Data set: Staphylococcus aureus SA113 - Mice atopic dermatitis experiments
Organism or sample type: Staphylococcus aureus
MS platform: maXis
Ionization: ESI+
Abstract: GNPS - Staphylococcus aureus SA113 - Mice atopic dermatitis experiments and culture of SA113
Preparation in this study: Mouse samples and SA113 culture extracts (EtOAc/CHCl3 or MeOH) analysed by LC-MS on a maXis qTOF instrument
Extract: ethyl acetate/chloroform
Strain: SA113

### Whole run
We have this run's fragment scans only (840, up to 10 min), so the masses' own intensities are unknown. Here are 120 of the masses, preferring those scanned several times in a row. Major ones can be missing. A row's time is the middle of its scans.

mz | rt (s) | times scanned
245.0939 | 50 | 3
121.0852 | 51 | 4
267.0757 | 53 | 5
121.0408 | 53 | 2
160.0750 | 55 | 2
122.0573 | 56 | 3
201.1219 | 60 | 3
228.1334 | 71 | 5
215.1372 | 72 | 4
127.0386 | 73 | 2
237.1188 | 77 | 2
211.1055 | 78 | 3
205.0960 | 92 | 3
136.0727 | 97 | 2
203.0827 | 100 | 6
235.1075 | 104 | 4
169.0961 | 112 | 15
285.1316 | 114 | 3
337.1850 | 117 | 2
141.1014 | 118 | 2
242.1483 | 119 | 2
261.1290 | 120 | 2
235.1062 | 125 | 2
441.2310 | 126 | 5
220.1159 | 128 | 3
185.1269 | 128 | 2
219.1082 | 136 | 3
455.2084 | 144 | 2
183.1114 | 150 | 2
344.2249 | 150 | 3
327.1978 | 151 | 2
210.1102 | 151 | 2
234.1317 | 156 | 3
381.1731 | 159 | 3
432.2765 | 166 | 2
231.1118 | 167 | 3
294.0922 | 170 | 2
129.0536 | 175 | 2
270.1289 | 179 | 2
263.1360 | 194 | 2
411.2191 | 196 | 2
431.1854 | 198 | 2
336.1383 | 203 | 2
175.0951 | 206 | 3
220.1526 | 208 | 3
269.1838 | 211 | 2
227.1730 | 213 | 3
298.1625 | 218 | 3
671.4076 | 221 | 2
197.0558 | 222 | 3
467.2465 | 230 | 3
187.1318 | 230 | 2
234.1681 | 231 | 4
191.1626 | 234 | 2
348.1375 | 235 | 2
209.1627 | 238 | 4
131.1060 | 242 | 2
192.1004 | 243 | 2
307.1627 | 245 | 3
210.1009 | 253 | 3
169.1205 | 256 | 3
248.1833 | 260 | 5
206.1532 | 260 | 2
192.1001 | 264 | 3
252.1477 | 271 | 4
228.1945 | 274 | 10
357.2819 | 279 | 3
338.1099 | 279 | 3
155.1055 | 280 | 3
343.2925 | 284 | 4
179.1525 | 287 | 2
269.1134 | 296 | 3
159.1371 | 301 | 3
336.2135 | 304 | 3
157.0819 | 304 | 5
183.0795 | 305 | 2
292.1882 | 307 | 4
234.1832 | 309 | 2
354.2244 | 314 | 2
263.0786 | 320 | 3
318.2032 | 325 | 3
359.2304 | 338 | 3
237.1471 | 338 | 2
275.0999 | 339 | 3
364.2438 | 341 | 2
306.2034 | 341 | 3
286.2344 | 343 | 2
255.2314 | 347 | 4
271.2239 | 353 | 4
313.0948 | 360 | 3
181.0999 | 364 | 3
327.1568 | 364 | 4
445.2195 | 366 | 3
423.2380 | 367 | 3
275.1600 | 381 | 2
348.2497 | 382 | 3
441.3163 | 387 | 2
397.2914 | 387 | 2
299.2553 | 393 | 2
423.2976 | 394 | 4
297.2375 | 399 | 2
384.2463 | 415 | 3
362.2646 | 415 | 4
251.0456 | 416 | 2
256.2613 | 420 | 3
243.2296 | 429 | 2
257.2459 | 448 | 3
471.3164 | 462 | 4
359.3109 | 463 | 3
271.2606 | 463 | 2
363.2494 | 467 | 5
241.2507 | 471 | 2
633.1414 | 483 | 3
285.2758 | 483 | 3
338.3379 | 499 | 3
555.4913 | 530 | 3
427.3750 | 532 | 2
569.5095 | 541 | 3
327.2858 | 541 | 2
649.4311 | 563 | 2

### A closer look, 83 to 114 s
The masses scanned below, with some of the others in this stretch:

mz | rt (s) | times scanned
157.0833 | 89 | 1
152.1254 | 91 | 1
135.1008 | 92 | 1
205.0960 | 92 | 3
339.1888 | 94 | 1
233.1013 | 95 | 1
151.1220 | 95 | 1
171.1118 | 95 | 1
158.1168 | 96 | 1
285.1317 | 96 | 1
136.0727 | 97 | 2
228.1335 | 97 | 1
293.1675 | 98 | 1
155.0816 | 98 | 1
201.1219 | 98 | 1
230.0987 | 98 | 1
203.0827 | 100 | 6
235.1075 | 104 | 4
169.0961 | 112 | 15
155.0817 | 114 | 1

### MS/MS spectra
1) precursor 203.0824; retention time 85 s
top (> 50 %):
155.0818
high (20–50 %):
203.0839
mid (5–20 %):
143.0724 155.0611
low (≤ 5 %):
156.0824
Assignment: Ion C8H15N2O2S+, likely [M+H]+ of C8H14N2O2S; structure open. A better scan would help confirm this. Confidence 0.86.
Peak assignments:
  155.0818 = C7H11N2O2+
  203.0839 = precursor

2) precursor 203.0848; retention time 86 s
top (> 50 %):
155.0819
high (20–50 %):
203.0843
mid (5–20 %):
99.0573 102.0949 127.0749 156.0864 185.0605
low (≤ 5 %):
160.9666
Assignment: Ion C8H15N2O2S+, likely [M+H]+ of C8H14N2O2S; structure open. A better scan would help confirm this. Confidence 0.89.
Peak assignments:
  127.0749 = C7H11O2+
  155.0819 = C7H11N2O2+
  203.0843 = precursor

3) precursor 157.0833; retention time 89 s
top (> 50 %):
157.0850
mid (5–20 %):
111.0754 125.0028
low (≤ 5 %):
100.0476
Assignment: The ion is C6H14NaO3+. Another ion of the same compound would help confirm this.

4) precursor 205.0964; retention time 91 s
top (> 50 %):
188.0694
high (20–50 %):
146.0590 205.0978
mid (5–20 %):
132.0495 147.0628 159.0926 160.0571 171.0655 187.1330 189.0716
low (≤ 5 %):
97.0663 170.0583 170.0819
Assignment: [M+H]+ of C11H12N2O2, probably Tryptophan, NC(Cc1c[nH]c2ccccc12)C(=O)O. A better scan would help confirm this. Confidence 0.72.
Ranked candidates for C11H12N2O2 [M+H]+:
  Tryptophan, NC(Cc1c[nH]c2ccccc12)C(=O)O, p=72%
  none of these, p=28%
Peak assignments:
  97.0663 = C6H9O+
  146.0590 = C9H8NO+
  159.0926 = C10H11N2+ tryptophan immonium
  188.0694 = C11H10NO2+
  205.0978 = precursor

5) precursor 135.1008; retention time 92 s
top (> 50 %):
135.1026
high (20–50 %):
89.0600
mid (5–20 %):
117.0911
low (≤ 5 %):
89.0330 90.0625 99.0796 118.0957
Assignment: Tentatively 2-(2-Ethoxyethoxy)ethanol, CCOCCOCCO (C6H14O3, [M+H]+). Confidence 0.63. Class: Organooxygen compounds.
Ranked candidates for C6H14O3 [M+H]+:
  2-(2-Ethoxyethoxy)ethanol, CCOCCOCCO, p=63%
  none of these, p=37%
Peak assignments:
  89.0600 = C4H9O2+
  117.0911 = C6H13O2+
  135.1026 = precursor

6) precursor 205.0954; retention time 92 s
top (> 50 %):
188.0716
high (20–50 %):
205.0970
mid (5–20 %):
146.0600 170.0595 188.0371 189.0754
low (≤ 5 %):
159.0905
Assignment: C11H12N2O2, seen as [M+H]+. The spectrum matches Tryptophan, NC(Cc1c[nH]c2ccccc12)C(=O)O (MSI level 2). The isomer O=C(O)CNCc1c[nH]c2ccccc12 fits about as well.
Peak assignments:
  146.0600 = C9H8NO+
  159.0905 = C10H11N2+
  170.0595 = C11H8NO+
  188.0716 = C11H10NO2+
  205.0970 = precursor

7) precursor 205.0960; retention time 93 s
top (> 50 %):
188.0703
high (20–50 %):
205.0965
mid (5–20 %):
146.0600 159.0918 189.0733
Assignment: The ion is C11H13N2O2+. Confidence 1.00.
Peak assignments:
  146.0600 = C9H8NO+
  159.0918 = C10H11N2+
  188.0703 = C11H10NO2+
  205.0965 = precursor

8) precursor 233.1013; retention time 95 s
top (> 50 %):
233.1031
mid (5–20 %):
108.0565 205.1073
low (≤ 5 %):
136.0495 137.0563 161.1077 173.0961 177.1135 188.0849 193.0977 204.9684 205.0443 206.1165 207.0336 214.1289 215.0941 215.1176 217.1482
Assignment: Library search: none. Candidate ion formulas, none certain: C11H13N4O2+, score 0.63; C10H17O6+, score 0.36. Top candidate: [M+H]+ of C11H12N4O2. Under C11H13N4O2+: fragments: 215.0941 C11H11N4O+, 205.1073 C10H13N4O+, 193.0977 C10H13N2O2+, 161.1077 C10H13N2+, 136.0495 C6H6N3O+, 108.0565 C5H6N3+. Losses from the precursor: H2O to 215.0941, CO to 205.1073.

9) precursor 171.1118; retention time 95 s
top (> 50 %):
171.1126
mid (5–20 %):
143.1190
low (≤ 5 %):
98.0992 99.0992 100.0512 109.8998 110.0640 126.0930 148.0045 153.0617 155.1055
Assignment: Ion formula probably C8H15N2O2+. Confidence 0.81.
Ranked candidates for C8H14N2O2 [M+H]+:
  2-methyl-5-propan-2-yl-2,5-dihydropyrazine-3,6-diol, CC1N=C(O)C(C(C)C)N=C1O, p=46%
  Levetiracetam, CCC(C(N)=O)N1CCCC1=O, p=6%
  none of these, p=48%
Peak assignments:
  126.0930 = C7H12NO+
  143.1190 = C7H15N2O+
  171.1126 = precursor

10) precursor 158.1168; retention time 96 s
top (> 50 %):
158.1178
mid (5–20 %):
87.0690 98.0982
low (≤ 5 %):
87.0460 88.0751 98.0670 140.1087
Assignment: Ion C8H16NO2+, likely [M+H]+ of C8H15NO2; structure open. Confidence 0.83.
Peak assignments:
  88.0751 = C4H10NO+
  98.0982 = C6H12N+
  140.1087 = C8H14NO+
  158.1178 = precursor

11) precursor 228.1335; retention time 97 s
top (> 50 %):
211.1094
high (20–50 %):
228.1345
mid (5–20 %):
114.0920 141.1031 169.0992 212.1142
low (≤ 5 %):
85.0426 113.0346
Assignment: Ion C10H18N3O3+, likely [M+H]+ of C10H17N3O3; structure open. Confidence 0.86.
Ranked candidates for C10H17N3O3 [M+H]+:
  Cordycedipeptide A, CCC(C)C1NC(=O)C(CC(N)=O)NC1=O, p=39%
  CC(C)CC1NC(=O)C(CC(N)=O)NC1=O, p=20%
  none of these, p=41%
Peak assignments:
  113.0346 = C4H5N2O2+
  114.0920 = C6H12NO+
  141.1031 = C7H13N2O+
  169.0992 = C8H13N2O2+
  211.1094 = C10H15N2O3+
  228.1345 = precursor

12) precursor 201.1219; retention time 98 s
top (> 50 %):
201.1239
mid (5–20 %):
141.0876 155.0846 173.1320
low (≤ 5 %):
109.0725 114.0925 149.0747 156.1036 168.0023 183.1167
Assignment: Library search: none. Formula: undetermined. Losses from the precursor: CH3NO to 156.1036.

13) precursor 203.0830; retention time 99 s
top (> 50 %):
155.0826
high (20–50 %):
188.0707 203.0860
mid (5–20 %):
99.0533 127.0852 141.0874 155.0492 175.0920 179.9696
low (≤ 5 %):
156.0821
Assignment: Ion C8H15N2O2S+, likely [M+H]+ of C8H14N2O2S; structure open. A better scan would help confirm this. Confidence 0.89.
Peak assignments:
  155.0826 = C7H11N2O2+
  175.0920 = C7H15N2OS+
  203.0860 = precursor

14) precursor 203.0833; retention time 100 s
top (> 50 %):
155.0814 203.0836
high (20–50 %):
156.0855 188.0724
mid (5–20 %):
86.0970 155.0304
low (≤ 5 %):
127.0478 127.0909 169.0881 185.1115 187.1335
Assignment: Ion C8H15N2O2S+, likely [M+H]+ of C8H14N2O2S; structure open. A better scan would help confirm this. Confidence 0.87.
Peak assignments:
  86.0970 = C5H12N+
  155.0814 = C7H11N2O2+
  203.0836 = precursor

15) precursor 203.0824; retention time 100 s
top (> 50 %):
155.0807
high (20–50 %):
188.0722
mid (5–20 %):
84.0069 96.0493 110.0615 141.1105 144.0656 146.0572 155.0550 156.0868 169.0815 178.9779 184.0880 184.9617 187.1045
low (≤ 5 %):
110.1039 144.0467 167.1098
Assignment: Ion C8H15N2O2S+, likely [M+H]+ of C8H14N2O2S; structure open. A better scan would help confirm this. Confidence 0.85.
Peak assignments:
  84.0069 = C3H2NO2+
  110.0615 = C6H8NO+
  144.0467 = C6H10NOS+
  155.0807 = C7H11N2O2+

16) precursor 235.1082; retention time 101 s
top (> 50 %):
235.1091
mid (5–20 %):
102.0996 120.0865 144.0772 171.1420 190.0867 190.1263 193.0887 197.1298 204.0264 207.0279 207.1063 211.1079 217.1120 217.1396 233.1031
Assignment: Ion formula probably C12H15N2O3+. A better scan would help confirm this.

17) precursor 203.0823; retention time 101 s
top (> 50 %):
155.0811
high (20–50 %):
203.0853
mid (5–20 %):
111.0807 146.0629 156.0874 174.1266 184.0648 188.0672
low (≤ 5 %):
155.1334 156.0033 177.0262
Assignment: Ion C8H15N2O2S+, likely [M+H]+ of C8H14N2O2S; structure open. A better scan would help confirm this. Confidence 0.73.
Peak assignments:
  111.0807 = C7H11O+
  146.0629 = C6H12NOS+
  155.0811 = C7H11N2O2+
  203.0853 = precursor

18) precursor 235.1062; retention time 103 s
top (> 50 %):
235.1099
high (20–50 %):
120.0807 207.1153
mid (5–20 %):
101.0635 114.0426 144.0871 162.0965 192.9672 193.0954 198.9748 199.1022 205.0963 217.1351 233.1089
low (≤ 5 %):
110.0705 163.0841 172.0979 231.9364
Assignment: Ion formula probably C12H15N2O3+.

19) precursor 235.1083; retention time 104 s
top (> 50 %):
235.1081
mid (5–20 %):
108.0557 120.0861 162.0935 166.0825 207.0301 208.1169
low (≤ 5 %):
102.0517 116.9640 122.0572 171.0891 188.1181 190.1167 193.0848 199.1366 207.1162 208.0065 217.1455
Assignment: Ion formula probably C12H15N2O3+. A better scan would help confirm this.

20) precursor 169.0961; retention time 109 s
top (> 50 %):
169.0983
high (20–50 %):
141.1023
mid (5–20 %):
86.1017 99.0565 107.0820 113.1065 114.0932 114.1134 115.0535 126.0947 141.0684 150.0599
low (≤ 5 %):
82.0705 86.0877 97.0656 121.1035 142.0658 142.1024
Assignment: Ion formula probably C8H13N2O2+.

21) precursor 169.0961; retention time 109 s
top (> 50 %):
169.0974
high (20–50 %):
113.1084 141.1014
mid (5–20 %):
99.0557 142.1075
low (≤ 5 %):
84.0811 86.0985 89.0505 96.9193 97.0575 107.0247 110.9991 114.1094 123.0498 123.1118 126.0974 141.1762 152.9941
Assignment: Ion C8H13N2O2+, likely [M+H]+ of C8H12N2O2; structure open. A better scan would help confirm this. Confidence 0.81.
Peak assignments:
  84.0811 = C5H10N+
  99.0557 = C4H7N2O+
  107.0247 = C5H3N2O+
  113.1084 = C6H13N2+
  141.1014 = C7H13N2O+
  169.0974 = precursor

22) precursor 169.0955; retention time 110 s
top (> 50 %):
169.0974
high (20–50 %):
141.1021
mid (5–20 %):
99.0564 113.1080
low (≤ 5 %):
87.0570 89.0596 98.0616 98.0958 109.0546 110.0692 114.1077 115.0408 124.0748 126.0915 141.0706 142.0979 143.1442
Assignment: The ion is C8H13N2O2+. Confidence 0.99.
Peak assignments:
  87.0570 = C3H7N2O+
  98.0616 = C5H8NO+
  98.0958 = C6H12N+
  99.0564 = C4H7N2O+
  113.1080 = C6H13N2+
  124.0748 = C7H10NO+
  126.0915 = C7H12NO+
  141.1021 = C7H13N2O+
  169.0974 = precursor

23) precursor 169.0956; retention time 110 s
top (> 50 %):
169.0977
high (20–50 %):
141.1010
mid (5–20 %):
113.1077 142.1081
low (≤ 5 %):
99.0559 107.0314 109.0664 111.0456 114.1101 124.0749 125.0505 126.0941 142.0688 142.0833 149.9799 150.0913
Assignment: The ion is C8H13N2O2+. Confidence 0.99.
Peak assignments:
  99.0559 = C4H7N2O+
  109.0664 = C7H9O+
  111.0456 = C6H7O2+
  113.1077 = C6H13N2+
  124.0749 = C7H10NO+
  141.1010 = C7H13N2O+
  169.0977 = precursor

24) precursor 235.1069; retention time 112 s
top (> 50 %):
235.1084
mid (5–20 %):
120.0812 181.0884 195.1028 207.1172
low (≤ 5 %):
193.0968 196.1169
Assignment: Ion formula probably C12H15N2O3+. A better scan would help confirm this. Confidence 0.80.
Ranked candidates for C12H14N2O3 [M+H]+:
  CYCLO(-PHE-SER), O=C1NC(Cc2ccccc2)C(=O)NC1CO, p=11%
  none of these, p=89%
Peak assignments:
  120.0812 = C8H10N+
  193.0968 = C10H13N2O2+
  195.1028 = C11H15O3+
  235.1084 = precursor

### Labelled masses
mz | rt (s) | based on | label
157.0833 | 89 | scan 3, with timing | probably [M+Na]+ of the molecule that gives 135.1008 (tentatively 2-(2-Ethoxyethoxy)ethanol), usually a lab contaminant
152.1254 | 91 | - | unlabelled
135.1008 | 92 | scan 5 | tentatively 2-(2-Ethoxyethoxy)ethanol, C6H14O3 [M+H]+, usually a lab contaminant
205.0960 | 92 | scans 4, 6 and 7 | likely Tryptophan, C11H12N2O2 [M+H]+
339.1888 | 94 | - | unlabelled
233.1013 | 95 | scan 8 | unlabelled
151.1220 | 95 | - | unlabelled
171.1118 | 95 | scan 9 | tentatively C8H15N2O2+
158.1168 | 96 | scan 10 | probably C8H15NO2 [M+H]+
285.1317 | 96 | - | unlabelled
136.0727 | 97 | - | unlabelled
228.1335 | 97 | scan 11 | probably C10H17N3O3 [M+H]+
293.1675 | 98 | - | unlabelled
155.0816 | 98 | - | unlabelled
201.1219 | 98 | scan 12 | unlabelled
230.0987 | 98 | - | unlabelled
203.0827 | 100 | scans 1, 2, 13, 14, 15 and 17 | probably C8H14N2O2S [M+H]+
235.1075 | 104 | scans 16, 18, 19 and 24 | tentatively C12H15N2O3+
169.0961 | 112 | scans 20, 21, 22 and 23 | probably C8H12N2O2 [M+H]+
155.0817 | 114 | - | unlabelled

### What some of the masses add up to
- At 92 s, 2 masses probably come from one molecule, tentatively 2-(2-Ethoxyethoxy)ethanol (C6H14O3), usually a lab contaminant: 135.1008 [M+H]+ and 157.0833 [M+Na]+.